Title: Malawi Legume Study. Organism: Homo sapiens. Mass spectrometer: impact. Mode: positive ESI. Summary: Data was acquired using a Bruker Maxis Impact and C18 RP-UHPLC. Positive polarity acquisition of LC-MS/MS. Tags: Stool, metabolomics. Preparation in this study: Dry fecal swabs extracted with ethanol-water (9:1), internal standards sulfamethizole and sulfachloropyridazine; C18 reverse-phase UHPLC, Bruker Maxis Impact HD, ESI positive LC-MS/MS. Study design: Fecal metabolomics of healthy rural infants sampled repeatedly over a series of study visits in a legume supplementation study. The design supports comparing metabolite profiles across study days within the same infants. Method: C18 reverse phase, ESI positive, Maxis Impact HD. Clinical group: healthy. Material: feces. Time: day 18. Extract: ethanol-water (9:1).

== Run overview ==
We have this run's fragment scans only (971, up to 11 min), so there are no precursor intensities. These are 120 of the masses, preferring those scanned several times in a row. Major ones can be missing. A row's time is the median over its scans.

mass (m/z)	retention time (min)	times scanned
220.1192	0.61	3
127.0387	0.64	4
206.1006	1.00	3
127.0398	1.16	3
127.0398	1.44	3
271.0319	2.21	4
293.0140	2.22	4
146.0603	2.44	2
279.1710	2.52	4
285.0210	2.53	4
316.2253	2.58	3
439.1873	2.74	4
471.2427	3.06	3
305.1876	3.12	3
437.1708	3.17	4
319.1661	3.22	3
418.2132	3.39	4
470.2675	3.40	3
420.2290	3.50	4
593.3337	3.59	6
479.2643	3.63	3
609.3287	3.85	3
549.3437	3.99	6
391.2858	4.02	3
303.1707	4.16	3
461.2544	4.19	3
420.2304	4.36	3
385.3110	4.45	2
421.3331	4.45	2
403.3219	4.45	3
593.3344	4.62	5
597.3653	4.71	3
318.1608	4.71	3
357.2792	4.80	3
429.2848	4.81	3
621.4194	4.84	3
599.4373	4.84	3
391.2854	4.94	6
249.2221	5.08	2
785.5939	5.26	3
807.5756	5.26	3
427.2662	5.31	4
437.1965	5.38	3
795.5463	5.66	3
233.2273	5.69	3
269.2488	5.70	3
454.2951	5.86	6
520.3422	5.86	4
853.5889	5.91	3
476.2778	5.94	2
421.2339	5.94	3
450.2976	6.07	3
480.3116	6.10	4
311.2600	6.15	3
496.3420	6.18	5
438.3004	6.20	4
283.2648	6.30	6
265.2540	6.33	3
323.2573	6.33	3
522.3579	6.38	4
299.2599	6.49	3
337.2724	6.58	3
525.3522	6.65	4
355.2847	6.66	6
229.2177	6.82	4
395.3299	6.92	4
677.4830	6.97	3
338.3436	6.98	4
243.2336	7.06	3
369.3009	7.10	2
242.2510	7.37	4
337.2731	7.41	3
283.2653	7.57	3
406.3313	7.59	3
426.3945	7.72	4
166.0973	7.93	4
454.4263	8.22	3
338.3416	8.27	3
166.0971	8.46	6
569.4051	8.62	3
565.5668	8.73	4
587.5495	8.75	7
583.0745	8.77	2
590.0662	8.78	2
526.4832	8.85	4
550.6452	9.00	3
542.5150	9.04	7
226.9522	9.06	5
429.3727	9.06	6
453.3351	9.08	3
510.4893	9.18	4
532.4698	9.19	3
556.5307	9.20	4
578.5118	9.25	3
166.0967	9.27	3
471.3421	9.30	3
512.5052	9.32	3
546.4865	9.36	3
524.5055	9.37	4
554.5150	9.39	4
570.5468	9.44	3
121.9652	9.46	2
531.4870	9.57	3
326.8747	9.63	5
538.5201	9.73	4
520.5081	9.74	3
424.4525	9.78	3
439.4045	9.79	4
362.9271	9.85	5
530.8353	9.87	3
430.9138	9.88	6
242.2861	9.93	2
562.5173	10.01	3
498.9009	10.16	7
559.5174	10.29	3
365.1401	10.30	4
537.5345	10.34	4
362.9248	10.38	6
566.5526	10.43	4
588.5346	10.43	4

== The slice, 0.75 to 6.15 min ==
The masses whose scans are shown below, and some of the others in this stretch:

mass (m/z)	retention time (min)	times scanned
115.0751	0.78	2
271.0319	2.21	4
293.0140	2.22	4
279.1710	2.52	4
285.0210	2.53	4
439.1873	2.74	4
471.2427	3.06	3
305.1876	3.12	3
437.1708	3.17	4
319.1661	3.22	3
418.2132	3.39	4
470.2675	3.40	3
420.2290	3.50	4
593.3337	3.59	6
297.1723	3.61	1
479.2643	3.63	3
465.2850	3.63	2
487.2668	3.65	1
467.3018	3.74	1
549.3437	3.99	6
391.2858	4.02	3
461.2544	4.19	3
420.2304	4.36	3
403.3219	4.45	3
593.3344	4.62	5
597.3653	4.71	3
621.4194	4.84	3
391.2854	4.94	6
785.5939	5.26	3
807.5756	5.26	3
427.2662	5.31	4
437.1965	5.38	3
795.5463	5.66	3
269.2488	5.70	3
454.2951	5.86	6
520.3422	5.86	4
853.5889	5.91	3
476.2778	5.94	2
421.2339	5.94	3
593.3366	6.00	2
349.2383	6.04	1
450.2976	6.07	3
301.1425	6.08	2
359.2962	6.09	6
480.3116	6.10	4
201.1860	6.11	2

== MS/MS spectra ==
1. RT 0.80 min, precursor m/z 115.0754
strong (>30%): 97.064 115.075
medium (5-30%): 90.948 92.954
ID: C6H11O2+; most likely C6H10O2 as [M+H]+. No structure assigned.
Chance of each structure for C6H10O2 [M+H]+: Gamma-Caprolactone, CCC1CCC(=O)O1, p=30% | none of these, p=70%
Annotated peaks: 97.064: C6H9O+ loss of H2O | 115.075: C6H11O2+ precursor

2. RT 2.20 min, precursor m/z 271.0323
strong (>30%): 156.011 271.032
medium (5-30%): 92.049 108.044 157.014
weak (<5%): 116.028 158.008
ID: C9H10N4O2S2, seen as [M+H]+. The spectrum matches sulfamethizole, Cc1nnc(NS(=O)(=O)c2ccc(N)cc2)s1 (MSI level 2). Stereochemistry is not determined. (Benzenoids / Benzene and substituted derivatives).
Annotated peaks: 92.049: C6H6N+ from *c1ccc(N)cc1 | 108.044: C6H6NO+ | 116.028: C3H6N3S+ | 156.011: C6H6NO2S+ from *S(=O)(=O)c1ccc(N)cc1 | 158.008: C6H8NS2+ | 271.032: C9H11N4O2S2+ precursor

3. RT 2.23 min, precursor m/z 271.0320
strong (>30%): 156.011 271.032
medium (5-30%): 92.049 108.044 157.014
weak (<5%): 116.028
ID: Neutral formula C9H10N4O2S2 ([M+H]+); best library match sulfamethizole, SMILES Cc1nnc(NS(=O)(=O)c2ccc(N)cc2)s1. (Benzenoids > Benzene and substituted derivatives).
Annotated peaks: 92.049: C6H6N+ from *c1ccc(N)cc1 | 108.044: C6H6NO+ | 116.028: C3H6N3S+ | 156.011: C6H6NO2S+ from *S(=O)(=O)c1ccc(N)cc1 | 271.032: C9H11N4O2S2+ precursor

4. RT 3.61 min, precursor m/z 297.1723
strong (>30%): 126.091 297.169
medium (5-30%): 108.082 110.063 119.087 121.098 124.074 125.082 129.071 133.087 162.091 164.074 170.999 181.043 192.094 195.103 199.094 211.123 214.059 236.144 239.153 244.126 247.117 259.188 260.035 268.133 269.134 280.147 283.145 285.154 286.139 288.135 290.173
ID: Candidate ion formulas, none certain: C17H21N4O+ 0.68; C14H25N4OS+ 0.15. Top candidate: [M+H]+ of C17H20N4O. If C17H21N4O+: assigned product ions: 239.153 C16H19N2+, 211.123 C14H15N2+, 162.091 C10H12NO+, 129.071 C10H9+, 126.091 C7H12NO+, 125.082 C5H9N4+, 108.082 C7H10N+. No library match.

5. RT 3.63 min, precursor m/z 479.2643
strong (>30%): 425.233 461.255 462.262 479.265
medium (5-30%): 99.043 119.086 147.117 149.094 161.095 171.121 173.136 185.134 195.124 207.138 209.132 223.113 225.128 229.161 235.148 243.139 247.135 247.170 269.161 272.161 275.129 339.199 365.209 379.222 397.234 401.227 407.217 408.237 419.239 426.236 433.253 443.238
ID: Ion formula probably C26H39O8+.
Annotated peaks: 99.043: C5H7O2+ | 119.086: C9H11+ | 147.117: C11H15+ | 161.095: C11H13O+ | 195.124: C8H19O5+ | 207.138: C13H19O2+ | 209.132: C16H17+ | 223.113: C16H15O+ | 225.128: C16H17O+ | 235.148: C18H19+ | 243.139: C16H19O2+ | 247.170: C16H23O2+ | 269.161: C11H25O7+ | 275.129: C16H19O4+ | 339.199: C15H31O8+ | 365.209: C24H29O3+ | 425.233: C26H33O5+ loss of 3 H2O | 461.255: C26H37O7+ loss of H2O | 479.265: C26H39O8+ precursor

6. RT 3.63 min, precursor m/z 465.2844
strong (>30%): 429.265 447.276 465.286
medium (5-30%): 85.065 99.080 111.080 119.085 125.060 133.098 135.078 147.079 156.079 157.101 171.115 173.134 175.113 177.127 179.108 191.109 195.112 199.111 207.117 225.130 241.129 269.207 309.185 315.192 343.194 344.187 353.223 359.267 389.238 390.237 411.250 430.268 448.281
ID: Ion formula probably C26H41O7+.
Annotated peaks: 85.065: C5H9O+ | 99.080: C6H11O+ | 111.080: C7H11O+ | 119.085: C9H11+ | 125.060: C7H9O2+ | 157.101: C12H13+ | 175.113: C12H15O+ | 177.127: C12H17O+ | 179.108: C11H15O2+ | 199.111: C14H15O+ | 207.117: C16H15+ | 241.129: C9H21O7+ | 411.250: C26H35O4+ loss of 3 H2O | 429.265: C26H37O5+ loss of 2 H2O | 447.276: C26H39O6+ loss of H2O | 465.286: C26H41O7+ precursor

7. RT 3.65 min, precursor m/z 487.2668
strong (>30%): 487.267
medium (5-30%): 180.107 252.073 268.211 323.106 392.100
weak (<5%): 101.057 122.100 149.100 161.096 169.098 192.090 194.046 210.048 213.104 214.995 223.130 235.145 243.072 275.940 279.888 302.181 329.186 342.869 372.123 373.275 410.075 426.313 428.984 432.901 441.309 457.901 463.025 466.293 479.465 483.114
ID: Ion formula probably C26H40NaO7+. Another ion of the same compound would help confirm this.

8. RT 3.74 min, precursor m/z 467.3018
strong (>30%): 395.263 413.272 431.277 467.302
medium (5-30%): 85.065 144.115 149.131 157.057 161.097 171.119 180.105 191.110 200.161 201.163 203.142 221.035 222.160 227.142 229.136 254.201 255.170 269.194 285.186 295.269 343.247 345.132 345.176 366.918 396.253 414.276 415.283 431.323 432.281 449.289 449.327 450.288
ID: Ion formula probably C26H43O7+.

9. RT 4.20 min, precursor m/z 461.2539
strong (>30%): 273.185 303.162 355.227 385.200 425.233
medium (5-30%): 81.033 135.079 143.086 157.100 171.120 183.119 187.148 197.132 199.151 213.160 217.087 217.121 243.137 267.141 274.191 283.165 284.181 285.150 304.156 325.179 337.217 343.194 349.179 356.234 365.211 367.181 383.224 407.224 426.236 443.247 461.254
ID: C26H37O7+; most likely C26H36O7 as [M+H]+. No structure assigned.
Annotated peaks: 81.033: C5H5O+ | 135.079: C9H11O+ | 143.086: C11H11+ | 157.100: C12H13+ | 187.148: C14H19+ | 197.132: C15H17+ | 217.087: C13H13O3+ | 217.121: C14H17O2+ | 243.137: C16H19O2+ | 273.185: C18H25O2+ | 285.150: C18H21O3+ | 325.179: C21H25O3+ | 337.217: C23H29O2+ | 349.179: C23H25O3+ | 355.227: C23H31O3+ | 365.211: C24H29O3+ | 383.224: C24H31O4+ loss of C2H6O3 | 385.200: C23H29O5+ loss of C3H8O2 | 407.224: C26H31O4+ loss of 3 H2O | 425.233: C26H33O5+ loss of 2 H2O | 461.254: C26H37O7+ precursor

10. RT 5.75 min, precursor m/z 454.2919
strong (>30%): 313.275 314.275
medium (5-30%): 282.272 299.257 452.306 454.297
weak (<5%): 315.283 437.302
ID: Level 3: LPE 16:0 | C21H44NO7P | [M+H]+.
Annotated peaks: 299.257: C18H35O3+ | 313.275: C19H37O3+ | 454.297: C21H45NO7P+ precursor

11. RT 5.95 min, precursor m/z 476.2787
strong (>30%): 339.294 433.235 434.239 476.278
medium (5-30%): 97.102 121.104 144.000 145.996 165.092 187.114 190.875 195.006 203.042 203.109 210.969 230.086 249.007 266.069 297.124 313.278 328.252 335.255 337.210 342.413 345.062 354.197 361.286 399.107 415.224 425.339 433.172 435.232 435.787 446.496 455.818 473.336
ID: This mass peaks at the same time as that of scan 10, and the two masses fit one molecule, C21H44NO7P, as [M+H]+ there and [M+Na]+ here. Tentatively the lipid LPE 16:0 (C21H44NO7P, [M+Na]+). This scan alone may not settle the call.
Annotated peaks: 97.102: C7H13+ | 165.092: C10H13O2+ | 335.255: C19H36NaO3+ | 361.286: C20H42O3P+ | 415.224: C19H37NaO6P+ loss of C2H7NO | 433.235: C19H39NaO7P+ loss of C2H5N | 476.278: C21H44NNaO7P+ precursor

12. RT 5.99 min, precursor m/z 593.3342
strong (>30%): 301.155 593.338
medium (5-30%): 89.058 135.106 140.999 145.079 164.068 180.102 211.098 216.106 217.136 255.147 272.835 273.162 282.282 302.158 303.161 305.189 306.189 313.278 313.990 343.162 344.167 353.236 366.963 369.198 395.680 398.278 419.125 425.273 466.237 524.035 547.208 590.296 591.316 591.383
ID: C33H45N4O6+; most likely C33H44N4O6 as [M+H]+. No structure assigned. Likely class: Tetrapyrroles and derivatives.
Annotated peaks: 164.068: C4H10N3O4+ | 180.102: C10H14NO2+ | 301.155: C17H21N2O3+ | 305.189: C22H25O+ | 343.162: C14H23N4O6+ | 344.167: C23H22NO2+ | 353.236: C21H29N4O+ | 369.198: C25H25N2O+ | 593.338: C33H45N4O6+ precursor

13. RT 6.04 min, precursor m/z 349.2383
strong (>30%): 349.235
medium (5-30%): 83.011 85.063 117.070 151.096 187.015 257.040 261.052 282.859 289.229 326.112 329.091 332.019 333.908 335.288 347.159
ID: Ion formula probably C21H33O4+. This scan alone may not settle the call.

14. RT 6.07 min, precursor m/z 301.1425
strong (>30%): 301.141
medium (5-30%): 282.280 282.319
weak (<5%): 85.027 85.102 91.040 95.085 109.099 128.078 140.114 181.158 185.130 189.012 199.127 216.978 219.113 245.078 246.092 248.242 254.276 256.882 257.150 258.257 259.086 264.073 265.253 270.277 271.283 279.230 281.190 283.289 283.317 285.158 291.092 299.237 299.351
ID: Ion formula probably C16H22NaO4+. This scan alone may not settle the call.

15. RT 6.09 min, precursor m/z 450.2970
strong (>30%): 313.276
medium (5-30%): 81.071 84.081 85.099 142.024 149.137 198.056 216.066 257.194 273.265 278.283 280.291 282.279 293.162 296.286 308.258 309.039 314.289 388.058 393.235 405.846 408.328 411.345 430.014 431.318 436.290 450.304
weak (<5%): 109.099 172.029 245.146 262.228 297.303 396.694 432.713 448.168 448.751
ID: Tentatively the lipid LPE O-17:2 (C22H44NO6P, [M+H]+). This scan alone may not settle the call.
Annotated peaks: 81.071: C6H9+ | 84.081: C5H10N+ | 278.283: C19H36N+ | 282.279: C18H36NO+ | 308.258: C19H34NO2+ | 313.276: C19H37O3+

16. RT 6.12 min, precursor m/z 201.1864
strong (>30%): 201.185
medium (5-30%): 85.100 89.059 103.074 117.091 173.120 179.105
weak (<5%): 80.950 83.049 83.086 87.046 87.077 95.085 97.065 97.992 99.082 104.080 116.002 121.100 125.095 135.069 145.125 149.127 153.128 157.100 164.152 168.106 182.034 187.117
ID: Ion formula probably C12H25O2+.
Chance of each structure for C12H24O2 [M+H]+: Dodecanoic acid, CCCCCCCCCCCC(=O)O, p=26% | Decyl acetate, CCCCCCCCCCOC(C)=O, p=7% | Methyl undecanoate, CCCCCCCCCCC(=O)OC, p=4% | none of these, p=63%
Annotated peaks: 83.049: C5H7O+ | 83.086: C6H11+ | 85.100: C6H13+ | 95.085: C7H11+ | 97.065: C6H9O+ | 99.082: C6H11O+ | 103.074: C5H11O2+ loss of C7H14 | 117.091: C6H13O2+ loss of C6H12 | 153.128: C10H17O+ | 201.185: C12H25O2+ precursor

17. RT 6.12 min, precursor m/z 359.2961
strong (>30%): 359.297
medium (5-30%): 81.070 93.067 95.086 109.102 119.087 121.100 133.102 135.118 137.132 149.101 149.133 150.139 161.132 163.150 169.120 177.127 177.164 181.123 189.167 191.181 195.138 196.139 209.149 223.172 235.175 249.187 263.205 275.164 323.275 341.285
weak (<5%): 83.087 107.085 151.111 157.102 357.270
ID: [M+H-H2O]+ of C24H40O3; best candidate, uncertain: Lithocholic acid, CC(CCC(=O)O)C1CCC2C3CCC4CC(O)CCC4(C)C3CCC12C. Likely class: Steroids and steroid derivatives.
Chance of each structure for C24H40O3 [M+H-H2O]+: Lithocholic acid, CC(CCC(=O)O)C1CCC2C3CCC4CC(O)CCC4(C)C3CCC12C, p=51% | CC(CCC(=O)O)C1CCC2C3CCC4(O)CCCCC4(C)C3CCC12C, p=4% | CC(CCC(=O)O)C1CCC2C3CCC4CCCC(O)C4(C)C3CCC12C, p=4% | none of these, p=41%
Annotated peaks: 81.070: C6H9+ | 95.086: C7H11+ | 107.085: C8H11+ | 109.102: C8H13+ | 119.087: C9H11+ | 133.102: C10H13+ | 135.118: C10H15+ | 137.132: C10H17+ | 149.133: C11H17+ | 151.111: C10H15O+ | 157.102: C12H13+ | 161.132: C12H17+ | 177.127: C12H17O+ | 177.164: C13H21+ | 181.123: C11H17O2+ | 191.181: C14H23+ | 195.138: C12H19O2+ | 249.187: C16H25O2+ | 323.275: C24H35+ loss of 2 H2O | 341.285: C24H37O+ loss of H2O | 359.297: C24H39O2+ precursor

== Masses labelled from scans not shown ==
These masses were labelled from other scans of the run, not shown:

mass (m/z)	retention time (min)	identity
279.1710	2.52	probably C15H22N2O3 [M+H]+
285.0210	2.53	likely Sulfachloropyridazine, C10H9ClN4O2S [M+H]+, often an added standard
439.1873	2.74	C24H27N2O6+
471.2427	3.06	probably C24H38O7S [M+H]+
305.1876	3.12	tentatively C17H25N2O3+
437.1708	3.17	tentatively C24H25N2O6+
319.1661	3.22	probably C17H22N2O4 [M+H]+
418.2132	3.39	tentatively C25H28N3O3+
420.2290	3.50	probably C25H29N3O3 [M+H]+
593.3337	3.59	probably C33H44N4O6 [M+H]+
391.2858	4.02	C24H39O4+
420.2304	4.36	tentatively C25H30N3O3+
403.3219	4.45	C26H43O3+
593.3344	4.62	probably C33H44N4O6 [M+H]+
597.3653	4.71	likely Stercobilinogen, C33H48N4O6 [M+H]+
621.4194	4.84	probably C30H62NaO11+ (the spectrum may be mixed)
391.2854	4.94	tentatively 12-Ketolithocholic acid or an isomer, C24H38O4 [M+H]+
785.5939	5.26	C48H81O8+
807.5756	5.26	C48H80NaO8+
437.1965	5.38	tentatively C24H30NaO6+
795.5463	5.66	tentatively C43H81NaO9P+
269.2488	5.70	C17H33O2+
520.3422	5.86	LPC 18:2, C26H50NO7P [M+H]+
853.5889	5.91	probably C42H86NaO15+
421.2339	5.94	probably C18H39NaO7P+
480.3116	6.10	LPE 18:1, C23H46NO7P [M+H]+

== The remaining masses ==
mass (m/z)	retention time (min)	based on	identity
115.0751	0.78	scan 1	probably C6H10O2 [M+H]+
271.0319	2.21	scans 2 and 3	putatively sulfamethizole, C9H10N4O2S2 [M+H]+, often an added standard
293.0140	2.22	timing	probably [M+Na]+ of the molecule that gives 271.0319 (putatively sulfamethizole), often an added standard
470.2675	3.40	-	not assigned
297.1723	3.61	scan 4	not assigned
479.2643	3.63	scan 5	tentatively C26H39O8+
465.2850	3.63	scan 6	tentatively C26H41O7+
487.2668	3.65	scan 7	tentatively C26H40NaO7+
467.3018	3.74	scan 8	tentatively C26H43O7+
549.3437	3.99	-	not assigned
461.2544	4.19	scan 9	probably C26H36O7 [M+H]+
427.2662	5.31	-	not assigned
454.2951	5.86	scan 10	LPE 16:0, C21H44NO7P [M+H]+
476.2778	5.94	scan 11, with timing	probably [M+Na]+ of the molecule that gives 454.2951 (LPE 16:0)
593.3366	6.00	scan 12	probably C33H44N4O6 [M+H]+
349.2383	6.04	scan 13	tentatively C21H33O4+
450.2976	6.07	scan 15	tentatively LPE O-17:2, C22H44NO6P [M+H]+
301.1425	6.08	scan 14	tentatively C16H22NaO4+
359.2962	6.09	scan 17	tentatively Lithocholic acid, C24H40O3 [M+H-H2O]+
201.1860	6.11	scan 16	tentatively C12H25O2+

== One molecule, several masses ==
- At 2.21 min, 2 masses probably come from one molecule, putatively sulfamethizole (C9H10N4O2S2), often an added standard: 271.0319 [M+H]+ and 293.0140 [M+Na]+.
- At 5.86 min, 2 masses probably come from one molecule, LPE 16:0 (C21H44NO7P): 454.2951 [M+H]+ and 476.2778 [M+Na]+.